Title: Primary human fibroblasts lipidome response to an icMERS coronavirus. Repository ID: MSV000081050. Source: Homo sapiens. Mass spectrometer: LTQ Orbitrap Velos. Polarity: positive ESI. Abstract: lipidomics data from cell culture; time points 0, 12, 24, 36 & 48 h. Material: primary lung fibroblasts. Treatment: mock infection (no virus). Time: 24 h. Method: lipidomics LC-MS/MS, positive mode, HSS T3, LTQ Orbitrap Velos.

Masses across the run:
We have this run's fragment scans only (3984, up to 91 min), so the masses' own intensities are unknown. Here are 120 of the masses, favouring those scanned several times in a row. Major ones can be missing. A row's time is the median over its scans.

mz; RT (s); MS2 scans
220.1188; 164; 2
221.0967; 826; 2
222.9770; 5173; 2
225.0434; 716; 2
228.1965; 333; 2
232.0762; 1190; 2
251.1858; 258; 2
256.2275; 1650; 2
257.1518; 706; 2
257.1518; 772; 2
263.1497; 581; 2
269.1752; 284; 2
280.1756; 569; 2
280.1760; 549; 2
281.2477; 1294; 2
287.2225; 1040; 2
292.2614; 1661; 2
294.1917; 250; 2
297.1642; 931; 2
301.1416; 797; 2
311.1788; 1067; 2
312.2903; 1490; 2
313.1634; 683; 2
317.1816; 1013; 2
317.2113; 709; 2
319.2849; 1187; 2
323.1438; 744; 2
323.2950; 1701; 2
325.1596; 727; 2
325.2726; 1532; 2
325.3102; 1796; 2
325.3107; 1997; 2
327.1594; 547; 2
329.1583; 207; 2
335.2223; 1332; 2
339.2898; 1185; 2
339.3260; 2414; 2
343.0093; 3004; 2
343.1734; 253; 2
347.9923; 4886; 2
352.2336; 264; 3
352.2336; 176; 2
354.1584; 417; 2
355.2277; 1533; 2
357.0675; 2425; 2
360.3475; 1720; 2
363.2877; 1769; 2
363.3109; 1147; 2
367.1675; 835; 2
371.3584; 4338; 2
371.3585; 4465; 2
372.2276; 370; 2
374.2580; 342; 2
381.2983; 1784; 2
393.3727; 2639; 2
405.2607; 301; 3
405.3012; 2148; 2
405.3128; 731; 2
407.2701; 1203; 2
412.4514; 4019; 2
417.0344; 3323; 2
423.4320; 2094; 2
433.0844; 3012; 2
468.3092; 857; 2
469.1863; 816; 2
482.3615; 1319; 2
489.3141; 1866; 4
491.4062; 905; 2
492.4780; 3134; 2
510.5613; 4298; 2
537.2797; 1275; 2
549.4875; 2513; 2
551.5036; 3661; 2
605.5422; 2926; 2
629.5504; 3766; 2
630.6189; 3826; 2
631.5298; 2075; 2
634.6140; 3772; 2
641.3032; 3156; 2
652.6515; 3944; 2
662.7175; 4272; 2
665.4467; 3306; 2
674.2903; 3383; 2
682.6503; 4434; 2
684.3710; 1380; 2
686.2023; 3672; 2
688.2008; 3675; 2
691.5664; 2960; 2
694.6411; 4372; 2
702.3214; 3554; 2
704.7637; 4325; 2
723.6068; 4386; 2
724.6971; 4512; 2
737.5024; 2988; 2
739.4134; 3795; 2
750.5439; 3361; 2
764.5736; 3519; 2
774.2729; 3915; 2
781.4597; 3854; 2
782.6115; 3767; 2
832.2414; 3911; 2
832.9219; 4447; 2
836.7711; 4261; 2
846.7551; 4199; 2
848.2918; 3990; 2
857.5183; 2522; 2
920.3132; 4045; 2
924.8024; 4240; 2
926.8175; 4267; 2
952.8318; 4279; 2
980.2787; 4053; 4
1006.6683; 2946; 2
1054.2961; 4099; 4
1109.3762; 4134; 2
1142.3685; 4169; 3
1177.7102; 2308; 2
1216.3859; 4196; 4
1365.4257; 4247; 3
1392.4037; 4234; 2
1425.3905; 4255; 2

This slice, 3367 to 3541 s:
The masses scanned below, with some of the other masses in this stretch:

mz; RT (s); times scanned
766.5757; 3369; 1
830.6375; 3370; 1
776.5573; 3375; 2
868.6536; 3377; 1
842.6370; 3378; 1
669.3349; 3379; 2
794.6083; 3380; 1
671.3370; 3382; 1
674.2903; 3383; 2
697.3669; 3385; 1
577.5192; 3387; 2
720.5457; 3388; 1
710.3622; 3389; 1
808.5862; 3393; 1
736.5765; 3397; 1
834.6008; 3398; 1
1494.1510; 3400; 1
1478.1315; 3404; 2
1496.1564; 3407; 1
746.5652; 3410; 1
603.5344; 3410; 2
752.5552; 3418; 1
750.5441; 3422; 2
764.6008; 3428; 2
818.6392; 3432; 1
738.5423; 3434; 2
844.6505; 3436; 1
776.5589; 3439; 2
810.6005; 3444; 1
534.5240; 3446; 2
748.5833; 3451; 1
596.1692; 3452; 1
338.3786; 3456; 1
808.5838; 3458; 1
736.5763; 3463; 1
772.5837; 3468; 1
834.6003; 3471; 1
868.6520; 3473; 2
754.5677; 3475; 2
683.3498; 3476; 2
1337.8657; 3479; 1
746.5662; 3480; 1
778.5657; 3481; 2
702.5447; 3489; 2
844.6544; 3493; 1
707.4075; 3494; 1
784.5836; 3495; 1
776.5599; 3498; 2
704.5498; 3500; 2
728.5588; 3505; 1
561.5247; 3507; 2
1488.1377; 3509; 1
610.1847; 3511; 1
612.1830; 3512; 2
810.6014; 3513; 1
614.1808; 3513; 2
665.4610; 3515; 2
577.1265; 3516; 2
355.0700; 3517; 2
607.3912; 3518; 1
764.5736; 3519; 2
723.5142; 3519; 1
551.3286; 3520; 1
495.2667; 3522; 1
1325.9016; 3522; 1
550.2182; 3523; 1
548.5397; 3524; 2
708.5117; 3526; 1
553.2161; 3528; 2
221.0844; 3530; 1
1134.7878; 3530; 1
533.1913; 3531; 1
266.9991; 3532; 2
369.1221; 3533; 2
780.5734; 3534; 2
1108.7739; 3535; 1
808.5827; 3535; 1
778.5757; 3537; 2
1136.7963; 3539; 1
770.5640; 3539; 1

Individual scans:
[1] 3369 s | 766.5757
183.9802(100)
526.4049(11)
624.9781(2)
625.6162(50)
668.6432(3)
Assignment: Probably PC 36:3, C44H82NO8P, as [M+H-H2O]+. (p = 0.74).
Assigned peaks:
m/z 526.4049 C30H57NO4P+

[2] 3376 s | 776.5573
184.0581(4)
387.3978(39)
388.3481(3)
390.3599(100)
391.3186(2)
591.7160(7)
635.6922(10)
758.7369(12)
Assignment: Ion formula C45H79NO7P+; adduct and structure open. (p = 0.96). Class: Glycerophospholipids. A better scan would help confirm this.
Assigned peaks:
m/z 387.3978 C28H51+
m/z 390.3599 C22H48NO4+

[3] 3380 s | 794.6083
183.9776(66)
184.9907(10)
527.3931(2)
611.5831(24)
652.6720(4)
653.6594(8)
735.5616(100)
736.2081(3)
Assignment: Tentative composition C46H85NO7P+. A better scan would help confirm this.

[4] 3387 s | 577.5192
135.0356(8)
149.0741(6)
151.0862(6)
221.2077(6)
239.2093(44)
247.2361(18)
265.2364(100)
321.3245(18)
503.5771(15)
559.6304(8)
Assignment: Ion formula C37H69O4+; adduct and structure open. A better scan would help confirm this. Some main peaks are unassigned, so the spectrum may be mixed.

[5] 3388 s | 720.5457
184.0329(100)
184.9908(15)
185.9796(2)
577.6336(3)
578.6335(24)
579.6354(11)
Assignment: Tentative composition C39H77NO8P+. What was isolated is the M+2 isotope of that ion.

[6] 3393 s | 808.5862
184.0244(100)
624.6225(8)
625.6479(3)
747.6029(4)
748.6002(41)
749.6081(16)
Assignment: Tentatively the lipid PC 38:5 (C46H82NO8P, [M+H]+). (p = 0.66).
Assigned peaks:
m/z 184.0244 C7H6NO5+

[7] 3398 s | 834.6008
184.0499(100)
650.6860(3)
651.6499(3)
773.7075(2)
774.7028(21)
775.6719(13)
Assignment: Tentative composition C48H85NO8P+. A better scan would help confirm this. (p = 0.84)

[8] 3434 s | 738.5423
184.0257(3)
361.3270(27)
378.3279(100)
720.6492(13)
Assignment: Ion formula C42H77NO7P+; adduct and structure open. A better scan would help confirm this. (p = 0.98)

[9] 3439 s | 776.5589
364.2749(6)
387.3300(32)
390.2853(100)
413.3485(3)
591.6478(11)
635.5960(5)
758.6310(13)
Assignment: Ion formula C45H79NO7P+; adduct and structure open. A better scan would help confirm this.

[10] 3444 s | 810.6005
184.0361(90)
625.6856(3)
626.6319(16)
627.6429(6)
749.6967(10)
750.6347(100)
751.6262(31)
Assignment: Tentative composition C46H85NO8P+.

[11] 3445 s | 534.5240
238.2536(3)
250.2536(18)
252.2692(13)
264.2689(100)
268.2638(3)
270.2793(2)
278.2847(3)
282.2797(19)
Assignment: Lipid: Cer 18:1;O2/17:0 (C35H69NO3, [M+H-H2O]+). Double-bond positions are not determined.
Assigned peaks:
m/z 250.2536 C17H32N+
m/z 252.2692 C17H34N+
m/z 264.2689 C18H34N+
m/z 282.2797 C18H36NO+

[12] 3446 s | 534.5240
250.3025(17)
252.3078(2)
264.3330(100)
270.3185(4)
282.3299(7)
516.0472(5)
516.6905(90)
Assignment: Ion formula C35H68NO2+; adduct and structure open. A better scan would help confirm this. Some main peaks are unassigned, so the spectrum may be mixed.

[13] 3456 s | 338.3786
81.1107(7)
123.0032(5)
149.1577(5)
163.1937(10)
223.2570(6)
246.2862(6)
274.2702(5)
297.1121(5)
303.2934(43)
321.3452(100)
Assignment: Tentative composition C23H48N+. A better scan would help confirm this. Some main peaks are unassigned, so the spectrum may be mixed.

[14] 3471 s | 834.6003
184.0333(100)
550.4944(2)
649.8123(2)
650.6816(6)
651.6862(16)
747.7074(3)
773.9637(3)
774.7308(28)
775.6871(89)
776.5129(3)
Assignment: Tentative composition C48H85NO8P+. A better scan would help confirm this. Some main peaks are unassigned, so the spectrum may be mixed.

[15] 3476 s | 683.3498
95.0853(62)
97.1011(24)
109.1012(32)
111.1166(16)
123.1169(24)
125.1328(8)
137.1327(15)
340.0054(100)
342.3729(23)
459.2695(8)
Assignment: Fragments with one fitting formula: 137.1327 C10H17+, 125.1328 C9H17+, 123.1169 C9H15+, 111.1166 C8H15+, 109.1012 C8H13+, 97.1011 C7H13+, 95.0853 C7H11+. No confident formula. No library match.

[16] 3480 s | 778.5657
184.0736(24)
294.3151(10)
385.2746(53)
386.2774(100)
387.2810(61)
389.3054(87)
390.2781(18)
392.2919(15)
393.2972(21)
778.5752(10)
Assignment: No confident formula. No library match.

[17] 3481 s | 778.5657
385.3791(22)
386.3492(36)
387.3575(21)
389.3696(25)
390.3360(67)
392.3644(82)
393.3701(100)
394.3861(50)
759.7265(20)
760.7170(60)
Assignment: Tentative composition C45H79NO7P+. What was isolated is the M+2 isotope of that ion.

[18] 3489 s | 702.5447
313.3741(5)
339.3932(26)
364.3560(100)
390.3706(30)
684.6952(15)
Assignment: Ion formula C39H77NO7P+; adduct and structure open. A better scan would help confirm this.

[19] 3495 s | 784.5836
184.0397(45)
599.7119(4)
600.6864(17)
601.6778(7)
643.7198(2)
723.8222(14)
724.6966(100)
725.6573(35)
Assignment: Tentative composition C44H83NO8P+. A better scan would help confirm this. Some main peaks are unassigned, so the spectrum may be mixed.

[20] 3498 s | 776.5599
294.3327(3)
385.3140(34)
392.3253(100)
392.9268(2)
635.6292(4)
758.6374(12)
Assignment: Ion formula C45H79NO7P+; adduct and structure open. A better scan would help confirm this.

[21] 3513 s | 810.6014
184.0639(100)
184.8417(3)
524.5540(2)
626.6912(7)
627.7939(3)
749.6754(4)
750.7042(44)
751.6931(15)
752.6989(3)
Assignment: Tentative composition C46H85NO8P+.

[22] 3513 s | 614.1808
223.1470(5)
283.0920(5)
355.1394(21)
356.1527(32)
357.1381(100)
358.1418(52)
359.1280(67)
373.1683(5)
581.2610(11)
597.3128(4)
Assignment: Candidate ion formulas, none certain: C29H32N3O10S+ 0.09. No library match.

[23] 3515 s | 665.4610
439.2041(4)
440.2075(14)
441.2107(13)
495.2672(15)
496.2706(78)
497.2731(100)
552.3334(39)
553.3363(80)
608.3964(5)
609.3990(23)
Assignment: Tentative composition C42H64O4P+. What was isolated is the M+2 isotope of that ion.

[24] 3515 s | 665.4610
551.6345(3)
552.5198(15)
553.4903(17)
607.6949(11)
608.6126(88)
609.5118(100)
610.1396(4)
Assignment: Tentative composition C42H64O4P+. What was isolated is the M+2 isotope of that ion.

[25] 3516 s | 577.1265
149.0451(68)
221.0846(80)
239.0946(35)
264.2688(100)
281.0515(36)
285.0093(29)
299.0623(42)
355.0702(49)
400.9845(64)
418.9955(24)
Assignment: No confident formula. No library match.

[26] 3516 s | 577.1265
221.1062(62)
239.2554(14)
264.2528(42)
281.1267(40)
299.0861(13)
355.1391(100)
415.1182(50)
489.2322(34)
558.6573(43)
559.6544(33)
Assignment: Reads as siloxane background ion. A better scan would help confirm this. (p = 0.93)

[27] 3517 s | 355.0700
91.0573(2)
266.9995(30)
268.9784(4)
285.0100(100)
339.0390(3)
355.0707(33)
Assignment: Reads as siloxane background ion. (p = 0.95)

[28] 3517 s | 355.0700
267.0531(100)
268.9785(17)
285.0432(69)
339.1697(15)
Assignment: Reads as siloxane background ion. A better scan would help confirm this. (p = 0.93)

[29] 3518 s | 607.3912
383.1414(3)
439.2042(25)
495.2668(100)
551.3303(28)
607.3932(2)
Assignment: Ion C38H56O4P+, likely [M+H]+ of C38H55O4P; structure open. (p = 0.88).
Chance of each structure for C38H55O4P [M+H]+:
CC(C)(C)c1ccc(OP(=O)(Oc2ccc(C(C)(C)C)cc2C(C)(C)C)Oc2ccc(C(C)(C)C)cc2C(C)(C)C)cc1 (in silico): 16%
(2-tert-butylphenyl) bis(2,4-ditert-butylphenyl) phosphate, CC(C)(C)c1ccc(OP(=O)(Oc2ccccc2C(C)(C)C)Oc2ccc(C(C)(C)C)cc2C(C)(C)C)c(C(C)(C)C)c1: 4%
other: 80%
Assigned peaks:
m/z 439.2042 C26H32O4P+
m/z 495.2668 C30H40O4P+
m/z 551.3303 C34H48O4P+
m/z 607.3932 precursor

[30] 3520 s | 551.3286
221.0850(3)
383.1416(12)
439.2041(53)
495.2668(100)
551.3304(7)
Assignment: Tentatively bis(2,4-ditert-butylphenyl) phenyl phosphate, CC(C)(C)c1ccc(OP(=O)(Oc2ccccc2)Oc2ccc(C(C)(C)C)cc2C(C)(C)C)c(C(C)(C)C)c1 or a related isomer (C34H47O4P, [M+H]+). (p = 0.52). Class: Organic phosphoric acids and derivatives.
Chance of each structure for C34H47O4P [M+H]+:
bis(2,4-ditert-butylphenyl) phenyl phosphate, CC(C)(C)c1ccc(OP(=O)(Oc2ccccc2)Oc2ccc(C(C)(C)C)cc2C(C)(C)C)c(C(C)(C)C)c1: 33%
other: 67%
Assigned peaks:
m/z 383.1416 C22H24O4P+
m/z 439.2041 C26H32O4P+
m/z 495.2668 C30H40O4P+
m/z 551.3304 precursor

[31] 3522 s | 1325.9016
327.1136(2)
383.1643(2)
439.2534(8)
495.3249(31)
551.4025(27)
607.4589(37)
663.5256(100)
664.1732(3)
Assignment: Tentative composition C84H127O8P2+. This ion alone may not settle the call. Some main peaks are unassigned, so the spectrum may be mixed.

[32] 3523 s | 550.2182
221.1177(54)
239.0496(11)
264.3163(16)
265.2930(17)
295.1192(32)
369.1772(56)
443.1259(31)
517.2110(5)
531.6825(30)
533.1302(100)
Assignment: Reads as siloxane background ion. A better scan would help confirm this. (p = 0.93)

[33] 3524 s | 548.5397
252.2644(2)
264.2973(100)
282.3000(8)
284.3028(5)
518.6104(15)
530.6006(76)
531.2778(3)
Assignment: Ion formula C36H70NO2+; adduct and structure open. A better scan would help confirm this. Some main peaks are unassigned, so the spectrum may be mixed.

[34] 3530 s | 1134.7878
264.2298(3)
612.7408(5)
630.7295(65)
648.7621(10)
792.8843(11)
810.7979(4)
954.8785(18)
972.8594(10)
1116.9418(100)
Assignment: Tentative composition C60H112NO18+. A better scan would help confirm this. Some main peaks are unassigned, so the spectrum may be mixed.

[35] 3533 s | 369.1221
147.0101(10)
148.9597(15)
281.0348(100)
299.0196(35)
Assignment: Reads as siloxane background ion. A better scan would help confirm this. (p = 0.93)

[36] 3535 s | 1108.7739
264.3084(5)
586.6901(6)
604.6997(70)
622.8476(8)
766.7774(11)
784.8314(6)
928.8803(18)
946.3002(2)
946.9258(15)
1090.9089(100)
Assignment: Tentative composition C58H110NO18+. A better scan would help confirm this. Some main peaks are unassigned, so the spectrum may be mixed.

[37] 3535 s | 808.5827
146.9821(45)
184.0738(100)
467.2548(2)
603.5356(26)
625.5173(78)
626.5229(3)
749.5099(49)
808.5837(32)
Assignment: Tentative composition C44H84NNaO8P+. (p = 0.72). Class: Glycerophospholipids. A better scan would help confirm this.
Assigned peaks:
m/z 146.9821 C2H5NaO4P+
m/z 749.5099 C41H75NaO8P+
m/z 808.5837 precursor

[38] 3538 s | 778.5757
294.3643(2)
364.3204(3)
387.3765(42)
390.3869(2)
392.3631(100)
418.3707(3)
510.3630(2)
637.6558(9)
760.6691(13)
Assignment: Tentative composition C45H81NO7P+.

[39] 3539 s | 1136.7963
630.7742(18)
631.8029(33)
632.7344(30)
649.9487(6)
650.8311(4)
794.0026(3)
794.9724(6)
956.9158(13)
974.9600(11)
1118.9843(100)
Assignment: Tentative composition C60H112NO18+. What was isolated is the M+2 isotope of that ion.

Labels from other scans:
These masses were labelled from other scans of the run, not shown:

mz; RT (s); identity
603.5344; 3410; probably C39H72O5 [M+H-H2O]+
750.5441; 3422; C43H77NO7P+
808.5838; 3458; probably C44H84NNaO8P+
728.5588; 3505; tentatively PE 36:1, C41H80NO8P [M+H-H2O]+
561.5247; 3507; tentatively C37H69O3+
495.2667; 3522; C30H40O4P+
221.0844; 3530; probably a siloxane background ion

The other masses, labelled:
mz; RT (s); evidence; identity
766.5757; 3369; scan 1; likely PC 36:3, C44H82NO8P [M+H-H2O]+
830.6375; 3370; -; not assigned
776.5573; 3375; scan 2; probably C45H79NO7P+
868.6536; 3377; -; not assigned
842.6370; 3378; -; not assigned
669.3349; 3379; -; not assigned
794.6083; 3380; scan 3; tentatively C46H85NO7P+
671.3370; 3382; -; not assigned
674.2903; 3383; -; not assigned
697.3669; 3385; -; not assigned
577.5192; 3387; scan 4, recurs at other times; probably C37H69O4+ (the spectrum may be mixed) (perhaps background, or a peak's tail)
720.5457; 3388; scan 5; perhaps an isotope peak of C39H77NO8P+
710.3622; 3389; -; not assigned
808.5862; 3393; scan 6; tentatively PC 38:5, C46H82NO8P [M+H]+
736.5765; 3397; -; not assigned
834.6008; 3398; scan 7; tentatively C48H85NO8P+
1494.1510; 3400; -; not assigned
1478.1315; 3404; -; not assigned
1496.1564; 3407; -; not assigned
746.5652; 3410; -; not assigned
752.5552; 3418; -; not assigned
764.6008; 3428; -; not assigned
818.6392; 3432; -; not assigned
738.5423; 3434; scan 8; probably C42H77NO7P+
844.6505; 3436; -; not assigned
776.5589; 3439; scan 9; probably C45H79NO7P+
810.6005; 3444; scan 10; tentatively C46H85NO8P+
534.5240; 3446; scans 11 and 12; Cer 18:1;O2/17:0, C35H69NO3 [M+H-H2O]+
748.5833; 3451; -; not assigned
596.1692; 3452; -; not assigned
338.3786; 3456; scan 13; tentatively C23H48N+ (the spectrum may be mixed)
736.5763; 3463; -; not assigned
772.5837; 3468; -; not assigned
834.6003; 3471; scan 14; tentatively C48H85NO8P+ (the spectrum may be mixed)
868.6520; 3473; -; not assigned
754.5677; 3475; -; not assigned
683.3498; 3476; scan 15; not assigned
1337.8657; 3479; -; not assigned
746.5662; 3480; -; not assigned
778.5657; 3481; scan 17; perhaps an isotope peak of C45H79NO7P+
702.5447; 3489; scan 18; probably C39H77NO7P+
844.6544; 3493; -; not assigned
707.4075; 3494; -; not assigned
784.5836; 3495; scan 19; tentatively C44H83NO8P+ (the spectrum may be mixed)
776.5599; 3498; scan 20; probably C45H79NO7P+
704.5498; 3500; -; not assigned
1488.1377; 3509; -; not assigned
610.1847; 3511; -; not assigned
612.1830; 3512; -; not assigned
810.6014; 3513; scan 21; tentatively C46H85NO8P+
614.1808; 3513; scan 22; not assigned
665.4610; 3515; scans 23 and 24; perhaps an isotope peak of C42H64O4P+
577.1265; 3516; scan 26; probably a siloxane background ion
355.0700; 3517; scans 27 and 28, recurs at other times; probably a siloxane background ion (perhaps background, or a peak's tail)
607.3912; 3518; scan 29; probably C38H55O4P [M+H]+
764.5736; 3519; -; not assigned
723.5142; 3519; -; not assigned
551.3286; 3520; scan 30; tentatively bis(2,4-ditert-butylphenyl) phenyl phosphate or an isomer, C34H47O4P [M+H]+, usually a lab contaminant
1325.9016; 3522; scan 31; tentatively C84H127O8P2+ (the spectrum may be mixed)
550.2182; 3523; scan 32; probably a siloxane background ion
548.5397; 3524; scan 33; probably C36H70NO2+ (the spectrum may be mixed)
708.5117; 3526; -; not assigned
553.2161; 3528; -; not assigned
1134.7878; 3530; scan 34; tentatively C60H112NO18+ (the spectrum may be mixed)
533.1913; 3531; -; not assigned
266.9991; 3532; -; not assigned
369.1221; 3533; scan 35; probably a siloxane background ion
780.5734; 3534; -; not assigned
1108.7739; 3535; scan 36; tentatively C58H110NO18+ (the spectrum may be mixed)
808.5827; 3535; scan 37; tentatively C44H84NNaO8P+
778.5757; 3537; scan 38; tentatively C45H81NO7P+
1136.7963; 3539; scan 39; perhaps an isotope peak of C60H112NO18+
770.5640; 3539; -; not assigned